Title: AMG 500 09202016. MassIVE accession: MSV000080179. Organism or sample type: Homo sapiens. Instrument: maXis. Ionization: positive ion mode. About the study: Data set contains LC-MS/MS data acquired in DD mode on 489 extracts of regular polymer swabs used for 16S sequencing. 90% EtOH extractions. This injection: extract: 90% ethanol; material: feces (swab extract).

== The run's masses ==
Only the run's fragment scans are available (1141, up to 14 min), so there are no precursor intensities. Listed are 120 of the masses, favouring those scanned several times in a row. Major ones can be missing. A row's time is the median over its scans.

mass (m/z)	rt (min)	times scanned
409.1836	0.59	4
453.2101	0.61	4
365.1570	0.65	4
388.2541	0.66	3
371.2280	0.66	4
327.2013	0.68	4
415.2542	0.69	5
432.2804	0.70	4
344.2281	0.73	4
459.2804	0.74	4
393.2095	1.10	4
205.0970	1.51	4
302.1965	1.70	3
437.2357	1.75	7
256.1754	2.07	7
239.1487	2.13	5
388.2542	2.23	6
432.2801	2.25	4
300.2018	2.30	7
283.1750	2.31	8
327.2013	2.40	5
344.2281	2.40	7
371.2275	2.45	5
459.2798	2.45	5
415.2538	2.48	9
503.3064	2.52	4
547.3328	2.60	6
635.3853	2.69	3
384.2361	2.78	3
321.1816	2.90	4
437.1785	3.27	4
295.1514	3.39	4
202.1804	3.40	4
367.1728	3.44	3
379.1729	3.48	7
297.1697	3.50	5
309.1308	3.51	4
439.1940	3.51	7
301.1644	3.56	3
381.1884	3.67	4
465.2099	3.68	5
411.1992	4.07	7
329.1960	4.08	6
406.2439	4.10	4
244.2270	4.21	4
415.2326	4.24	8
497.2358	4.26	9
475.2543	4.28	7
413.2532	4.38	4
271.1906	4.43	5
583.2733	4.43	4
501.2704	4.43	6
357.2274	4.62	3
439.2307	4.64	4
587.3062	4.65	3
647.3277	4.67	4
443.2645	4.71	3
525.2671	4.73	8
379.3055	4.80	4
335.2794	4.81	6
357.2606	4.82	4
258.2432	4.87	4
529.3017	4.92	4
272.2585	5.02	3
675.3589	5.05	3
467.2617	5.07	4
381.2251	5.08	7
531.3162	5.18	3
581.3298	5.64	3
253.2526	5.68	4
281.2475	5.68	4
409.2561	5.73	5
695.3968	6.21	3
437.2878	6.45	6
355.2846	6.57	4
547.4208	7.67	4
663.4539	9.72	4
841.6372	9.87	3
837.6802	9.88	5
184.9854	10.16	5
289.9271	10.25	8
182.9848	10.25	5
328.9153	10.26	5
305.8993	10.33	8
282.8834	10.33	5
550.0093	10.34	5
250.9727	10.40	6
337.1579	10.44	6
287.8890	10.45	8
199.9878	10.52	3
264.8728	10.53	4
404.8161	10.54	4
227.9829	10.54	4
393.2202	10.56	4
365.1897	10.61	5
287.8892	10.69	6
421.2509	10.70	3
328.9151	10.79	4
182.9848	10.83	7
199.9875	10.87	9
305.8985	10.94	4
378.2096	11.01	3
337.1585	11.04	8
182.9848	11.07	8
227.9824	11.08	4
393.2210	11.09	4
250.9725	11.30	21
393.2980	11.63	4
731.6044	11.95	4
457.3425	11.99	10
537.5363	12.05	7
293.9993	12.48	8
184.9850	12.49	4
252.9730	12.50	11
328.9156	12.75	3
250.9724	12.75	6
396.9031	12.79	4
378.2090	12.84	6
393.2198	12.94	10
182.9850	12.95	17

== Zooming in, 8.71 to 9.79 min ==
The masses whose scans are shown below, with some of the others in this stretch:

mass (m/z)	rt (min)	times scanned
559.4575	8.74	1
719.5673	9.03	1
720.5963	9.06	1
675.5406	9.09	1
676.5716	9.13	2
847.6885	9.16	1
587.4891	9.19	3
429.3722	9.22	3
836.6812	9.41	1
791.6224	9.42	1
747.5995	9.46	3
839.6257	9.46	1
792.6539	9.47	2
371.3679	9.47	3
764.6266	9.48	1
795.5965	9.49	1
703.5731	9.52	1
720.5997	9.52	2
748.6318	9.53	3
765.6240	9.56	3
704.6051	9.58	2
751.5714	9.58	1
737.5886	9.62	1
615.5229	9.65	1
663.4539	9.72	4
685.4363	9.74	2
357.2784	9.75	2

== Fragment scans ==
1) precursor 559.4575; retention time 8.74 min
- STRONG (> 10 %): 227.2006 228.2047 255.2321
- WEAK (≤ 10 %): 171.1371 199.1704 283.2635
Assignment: Ion formula probably C32H63O7+. Estimated probability 0.51.
Chance of each structure for C32H62O7 [M+H]+:
- 0.43 CCCCCCCCCCCC(=O)OCCOCCOCCOCCOC(=O)CCCCCCCCCCC
- 0.57 something else
Assigned peaks:
- m/z 227.2006 C14H27O2+
- m/z 255.2321 C16H31O2+
- m/z 283.2635 C18H35O2+

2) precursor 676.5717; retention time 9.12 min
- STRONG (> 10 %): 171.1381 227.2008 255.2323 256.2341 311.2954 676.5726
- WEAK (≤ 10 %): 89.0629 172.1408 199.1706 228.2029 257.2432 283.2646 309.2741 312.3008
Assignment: Tentatively CCCCCCCCCCCCCCCC(=O)OCCOCCOCCOCCOCCOC(=O)CCCCCCCCCCC or a related isomer (C38H74O8, [M+NH4]+). A better scan would help confirm this. Estimated probability 0.56.
Assigned peaks:
- m/z 171.1381 C10H19O2+
- m/z 227.2008 C14H27O2+
- m/z 255.2323 C16H31O2+
- m/z 676.5726 C38H78NO8+ (precursor)

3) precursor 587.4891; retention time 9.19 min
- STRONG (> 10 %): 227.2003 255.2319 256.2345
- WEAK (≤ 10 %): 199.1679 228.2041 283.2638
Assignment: Ion formula probably C34H67O7+. Estimated probability 0.90.
Assigned peaks:
- m/z 199.1679 C12H23O2+
- m/z 227.2003 C14H27O2+
- m/z 255.2319 C16H31O2+
- m/z 283.2638 C18H35O2+

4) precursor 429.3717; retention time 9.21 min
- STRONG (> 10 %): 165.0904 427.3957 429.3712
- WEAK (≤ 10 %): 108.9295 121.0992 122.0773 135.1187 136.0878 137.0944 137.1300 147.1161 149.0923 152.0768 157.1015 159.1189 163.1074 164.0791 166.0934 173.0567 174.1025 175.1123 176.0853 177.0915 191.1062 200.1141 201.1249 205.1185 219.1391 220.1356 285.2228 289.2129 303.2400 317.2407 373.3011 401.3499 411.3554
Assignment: Ion formula C29H49O2+; adduct and structure open. A better scan would help confirm this. Estimated probability 0.97.
Assigned peaks:
- m/z 147.1161 C11H15+
- m/z 165.0904 C10H13O2+
- m/z 191.1062 C12H15O2+
- m/z 429.3712 C29H49O2+ (precursor)

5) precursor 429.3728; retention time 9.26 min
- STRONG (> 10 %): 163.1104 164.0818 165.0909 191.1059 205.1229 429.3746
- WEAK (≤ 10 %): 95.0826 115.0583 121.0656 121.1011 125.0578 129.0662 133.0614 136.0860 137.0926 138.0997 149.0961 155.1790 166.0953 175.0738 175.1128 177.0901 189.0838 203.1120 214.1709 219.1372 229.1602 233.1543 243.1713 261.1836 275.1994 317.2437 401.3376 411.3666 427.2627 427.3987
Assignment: Candidate ion formulas, none certain: C29H49O2+ 0.68. If C29H49O2+: fragments: 275.1994 C18H27O2+, 261.1836 C17H25O2+, 219.1372 C14H19O2+, 191.1059 C12H15O2+, 177.0901 C11H13O2+, 175.0738 C11H11O2+, 165.0909 C10H13O2+, 163.1104 C11H15O+, 149.0961 C10H13O+, 121.1011 C9H13+. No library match.

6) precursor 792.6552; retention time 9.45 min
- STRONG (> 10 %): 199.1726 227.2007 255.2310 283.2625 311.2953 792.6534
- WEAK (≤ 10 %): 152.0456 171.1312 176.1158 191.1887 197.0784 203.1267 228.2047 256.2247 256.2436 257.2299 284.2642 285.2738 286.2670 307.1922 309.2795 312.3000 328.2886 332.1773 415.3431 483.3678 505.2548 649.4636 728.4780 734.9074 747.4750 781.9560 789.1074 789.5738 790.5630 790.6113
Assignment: Ion formula probably C44H90NO10+. Estimated probability 0.59.
Chance of each structure for C44H86O10 [M+NH4]+:
- 0.44 CCCCCCCCCCCCCCCCCC(=O)OCCOCCOCCOCCOCCOCCOCCOC(=O)CCCCCCCCCCC
- 0.56 something else
Assigned peaks:
- m/z 227.2007 C14H27O2+
- m/z 255.2310 C16H31O2+
- m/z 256.2247 C15H30NO2+
- m/z 283.2625 C18H35O2+
- m/z 309.2795 C20H37O2+
- m/z 792.6534 C44H90NO10+ (precursor)

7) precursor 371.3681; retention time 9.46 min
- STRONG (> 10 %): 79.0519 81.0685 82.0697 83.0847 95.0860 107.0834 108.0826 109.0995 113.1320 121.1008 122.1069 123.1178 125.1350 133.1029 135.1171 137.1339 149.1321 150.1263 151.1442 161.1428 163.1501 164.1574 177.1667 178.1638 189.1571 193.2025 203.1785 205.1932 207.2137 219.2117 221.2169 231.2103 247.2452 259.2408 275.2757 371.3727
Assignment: By mass alone: 149.1321 C11H17+, 135.1171 C10H15+, 121.1008 C9H13+, 113.1320 C8H17+, 95.0860 C7H11+, 83.0847 C6H11+. Formula: undetermined. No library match.

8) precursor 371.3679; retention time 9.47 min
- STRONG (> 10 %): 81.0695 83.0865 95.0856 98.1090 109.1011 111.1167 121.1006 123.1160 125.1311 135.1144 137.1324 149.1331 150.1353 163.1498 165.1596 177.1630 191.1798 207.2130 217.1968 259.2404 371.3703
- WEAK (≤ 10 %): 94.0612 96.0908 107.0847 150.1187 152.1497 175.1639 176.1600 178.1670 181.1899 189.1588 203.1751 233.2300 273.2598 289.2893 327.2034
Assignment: Candidate ion formulas, none certain: C27H47+ 0.65. If C27H47+: assigned ions: 289.2893 C21H37+, 259.2404 C19H31+, 191.1798 C14H23+, 177.1630 C13H21+, 137.1324 C10H17+, 125.1311 C9H17+, 123.1160 C9H15+, 121.1006 C9H13+, 111.1167 C8H15+, 109.1011 C8H13+, 107.0847 C8H11+, 95.0856 C7H11+, 81.0695 C6H9+. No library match.

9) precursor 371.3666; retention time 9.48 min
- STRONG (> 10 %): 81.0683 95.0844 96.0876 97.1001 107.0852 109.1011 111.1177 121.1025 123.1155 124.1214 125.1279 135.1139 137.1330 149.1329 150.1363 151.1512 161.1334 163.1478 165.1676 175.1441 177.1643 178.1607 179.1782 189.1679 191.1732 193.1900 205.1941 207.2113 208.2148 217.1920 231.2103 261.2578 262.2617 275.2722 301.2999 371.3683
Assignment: Ion formula C27H47+; adduct and structure open. A better scan would help confirm this.

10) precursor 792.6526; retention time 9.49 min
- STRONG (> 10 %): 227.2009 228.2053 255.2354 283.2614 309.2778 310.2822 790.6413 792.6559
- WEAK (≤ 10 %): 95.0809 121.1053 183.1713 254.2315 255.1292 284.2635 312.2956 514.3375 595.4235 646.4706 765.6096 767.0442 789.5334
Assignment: Ion formula probably C44H90NO10+. Estimated probability 0.59.
Chance of each structure for C44H86O10 [M+NH4]+:
- 0.44 CCCCCCCCCCCCCCCCCC(=O)OCCOCCOCCOCCOCCOCCOCCOC(=O)CCCCCCCCCCC
- 0.56 something else
Assigned peaks:
- m/z 227.2009 C14H27O2+
- m/z 283.2614 C18H35O2+
- m/z 309.2778 C20H37O2+
- m/z 792.6559 C44H90NO10+ (precursor)

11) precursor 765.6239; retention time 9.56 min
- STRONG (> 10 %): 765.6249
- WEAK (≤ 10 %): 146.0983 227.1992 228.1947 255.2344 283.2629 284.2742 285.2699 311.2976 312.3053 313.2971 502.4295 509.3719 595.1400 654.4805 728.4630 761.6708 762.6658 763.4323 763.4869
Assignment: Ion formula probably C46H85O8+. A better scan would help confirm this. Estimated probability 0.65.
Assigned peaks:
- m/z 227.1992 C14H27O2+
- m/z 283.2629 C18H35O2+
- m/z 765.6249 C46H85O8+ (precursor)

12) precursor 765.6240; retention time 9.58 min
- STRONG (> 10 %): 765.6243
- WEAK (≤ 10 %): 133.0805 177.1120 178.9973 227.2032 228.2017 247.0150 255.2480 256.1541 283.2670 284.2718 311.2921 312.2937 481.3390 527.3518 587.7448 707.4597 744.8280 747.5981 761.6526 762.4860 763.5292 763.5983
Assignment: Ion formula probably C46H85O8+. A better scan would help confirm this.

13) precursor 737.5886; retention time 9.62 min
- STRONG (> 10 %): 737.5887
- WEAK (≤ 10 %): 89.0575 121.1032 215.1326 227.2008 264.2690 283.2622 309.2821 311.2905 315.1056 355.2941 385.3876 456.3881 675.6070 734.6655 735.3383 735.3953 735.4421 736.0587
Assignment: Ion formula probably C44H81O8+. A better scan would help confirm this.

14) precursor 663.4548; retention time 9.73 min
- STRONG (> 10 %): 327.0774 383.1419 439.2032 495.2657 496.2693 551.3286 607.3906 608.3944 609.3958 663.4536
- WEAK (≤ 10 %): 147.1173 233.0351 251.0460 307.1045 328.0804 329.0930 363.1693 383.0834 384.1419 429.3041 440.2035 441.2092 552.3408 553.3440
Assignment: Level 2: Tris(2,4-di-tert-butylphenyl)phosphate | C42H63O4P | [M+H]+ | CC(C)(C)c1ccc(OP(=O)(Oc2ccc(C(C)(C)C)cc2C(C)(C)C)Oc2ccc(C(C)(C)C)cc2C(C)(C)C)c(C(C)(C)C)c1.
Assigned peaks:
- m/z 439.2032 C26H32O4P+
- m/z 495.2657 C30H40O4P+
- m/z 551.3286 C34H48O4P+
- m/z 607.3906 C38H56O4P+
- m/z 663.4536 C42H64O4P+ (precursor)

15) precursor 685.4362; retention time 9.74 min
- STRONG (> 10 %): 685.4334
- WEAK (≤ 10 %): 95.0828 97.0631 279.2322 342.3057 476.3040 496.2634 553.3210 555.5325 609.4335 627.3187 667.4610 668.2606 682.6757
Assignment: Comes out with scan 14, and together they fit one molecule, C42H63O4P, as [M+H]+ there and [M+Na]+ here. So this ion is probably C42H63NaO4P+.

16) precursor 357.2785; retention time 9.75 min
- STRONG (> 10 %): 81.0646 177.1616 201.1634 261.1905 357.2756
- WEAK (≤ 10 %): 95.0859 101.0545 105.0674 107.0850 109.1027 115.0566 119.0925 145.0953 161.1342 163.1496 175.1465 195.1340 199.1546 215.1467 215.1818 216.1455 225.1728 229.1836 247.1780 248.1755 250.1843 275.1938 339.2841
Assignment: Ion formula probably C24H37O2+. A better scan would help confirm this.

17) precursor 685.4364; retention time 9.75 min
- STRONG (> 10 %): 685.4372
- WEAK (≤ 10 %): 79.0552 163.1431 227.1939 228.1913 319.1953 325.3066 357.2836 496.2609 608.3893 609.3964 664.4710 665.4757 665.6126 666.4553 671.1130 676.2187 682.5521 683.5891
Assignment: Elutes with scan 14, and together they fit one molecule, C42H63O4P, as [M+H]+ there and [M+Na]+ here. So this ion is probably C42H63NaO4P+.

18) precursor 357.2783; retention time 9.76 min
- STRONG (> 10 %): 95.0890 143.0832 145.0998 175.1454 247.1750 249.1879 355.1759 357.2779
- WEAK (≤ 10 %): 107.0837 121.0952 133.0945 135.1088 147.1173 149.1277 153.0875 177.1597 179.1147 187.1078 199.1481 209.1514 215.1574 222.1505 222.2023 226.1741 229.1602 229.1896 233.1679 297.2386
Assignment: Ion formula probably C24H37O2+. A better scan would help confirm this.

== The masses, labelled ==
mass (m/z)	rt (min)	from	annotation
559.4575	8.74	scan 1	tentatively C32H63O7+
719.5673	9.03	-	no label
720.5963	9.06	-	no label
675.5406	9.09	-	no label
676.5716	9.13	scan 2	tentatively CCCCCCCCCCCCCCCC(=O)OCCOCCOCCOCCOCCOC(=O)CCCCCCCCCCC or an isomer, C38H74O8 [M+NH4]+, usually a lab contaminant
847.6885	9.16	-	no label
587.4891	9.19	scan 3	tentatively C34H67O7+
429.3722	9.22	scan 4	probably C29H49O2+
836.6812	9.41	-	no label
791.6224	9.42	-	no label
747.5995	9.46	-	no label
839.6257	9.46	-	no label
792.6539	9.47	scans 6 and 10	tentatively C44H90NO10+
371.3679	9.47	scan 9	probably C27H47+
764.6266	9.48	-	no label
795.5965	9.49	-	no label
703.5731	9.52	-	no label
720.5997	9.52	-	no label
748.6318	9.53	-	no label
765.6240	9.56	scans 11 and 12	tentatively C46H85O8+
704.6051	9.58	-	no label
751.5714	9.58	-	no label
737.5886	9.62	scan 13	tentatively C44H81O8+
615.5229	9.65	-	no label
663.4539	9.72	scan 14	putatively Tris(2,4-di-tert-butylphenyl)phosphate, C42H63O4P [M+H]+, usually a lab contaminant
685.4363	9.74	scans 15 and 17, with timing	probably [M+Na]+ of the molecule that gives 663.4539 (putatively Tris(2,4-di-tert-butylphenyl)phosphate), usually a lab contaminant
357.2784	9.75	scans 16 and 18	tentatively C24H37O2+

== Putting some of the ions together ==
- At 9.72 min, 2 masses probably come from one molecule, putatively Tris(2,4-di-tert-butylphenyl)phosphate (C42H63O4P), usually a lab contaminant: 663.4539 [M+H]+ and 685.4363 [M+Na]+.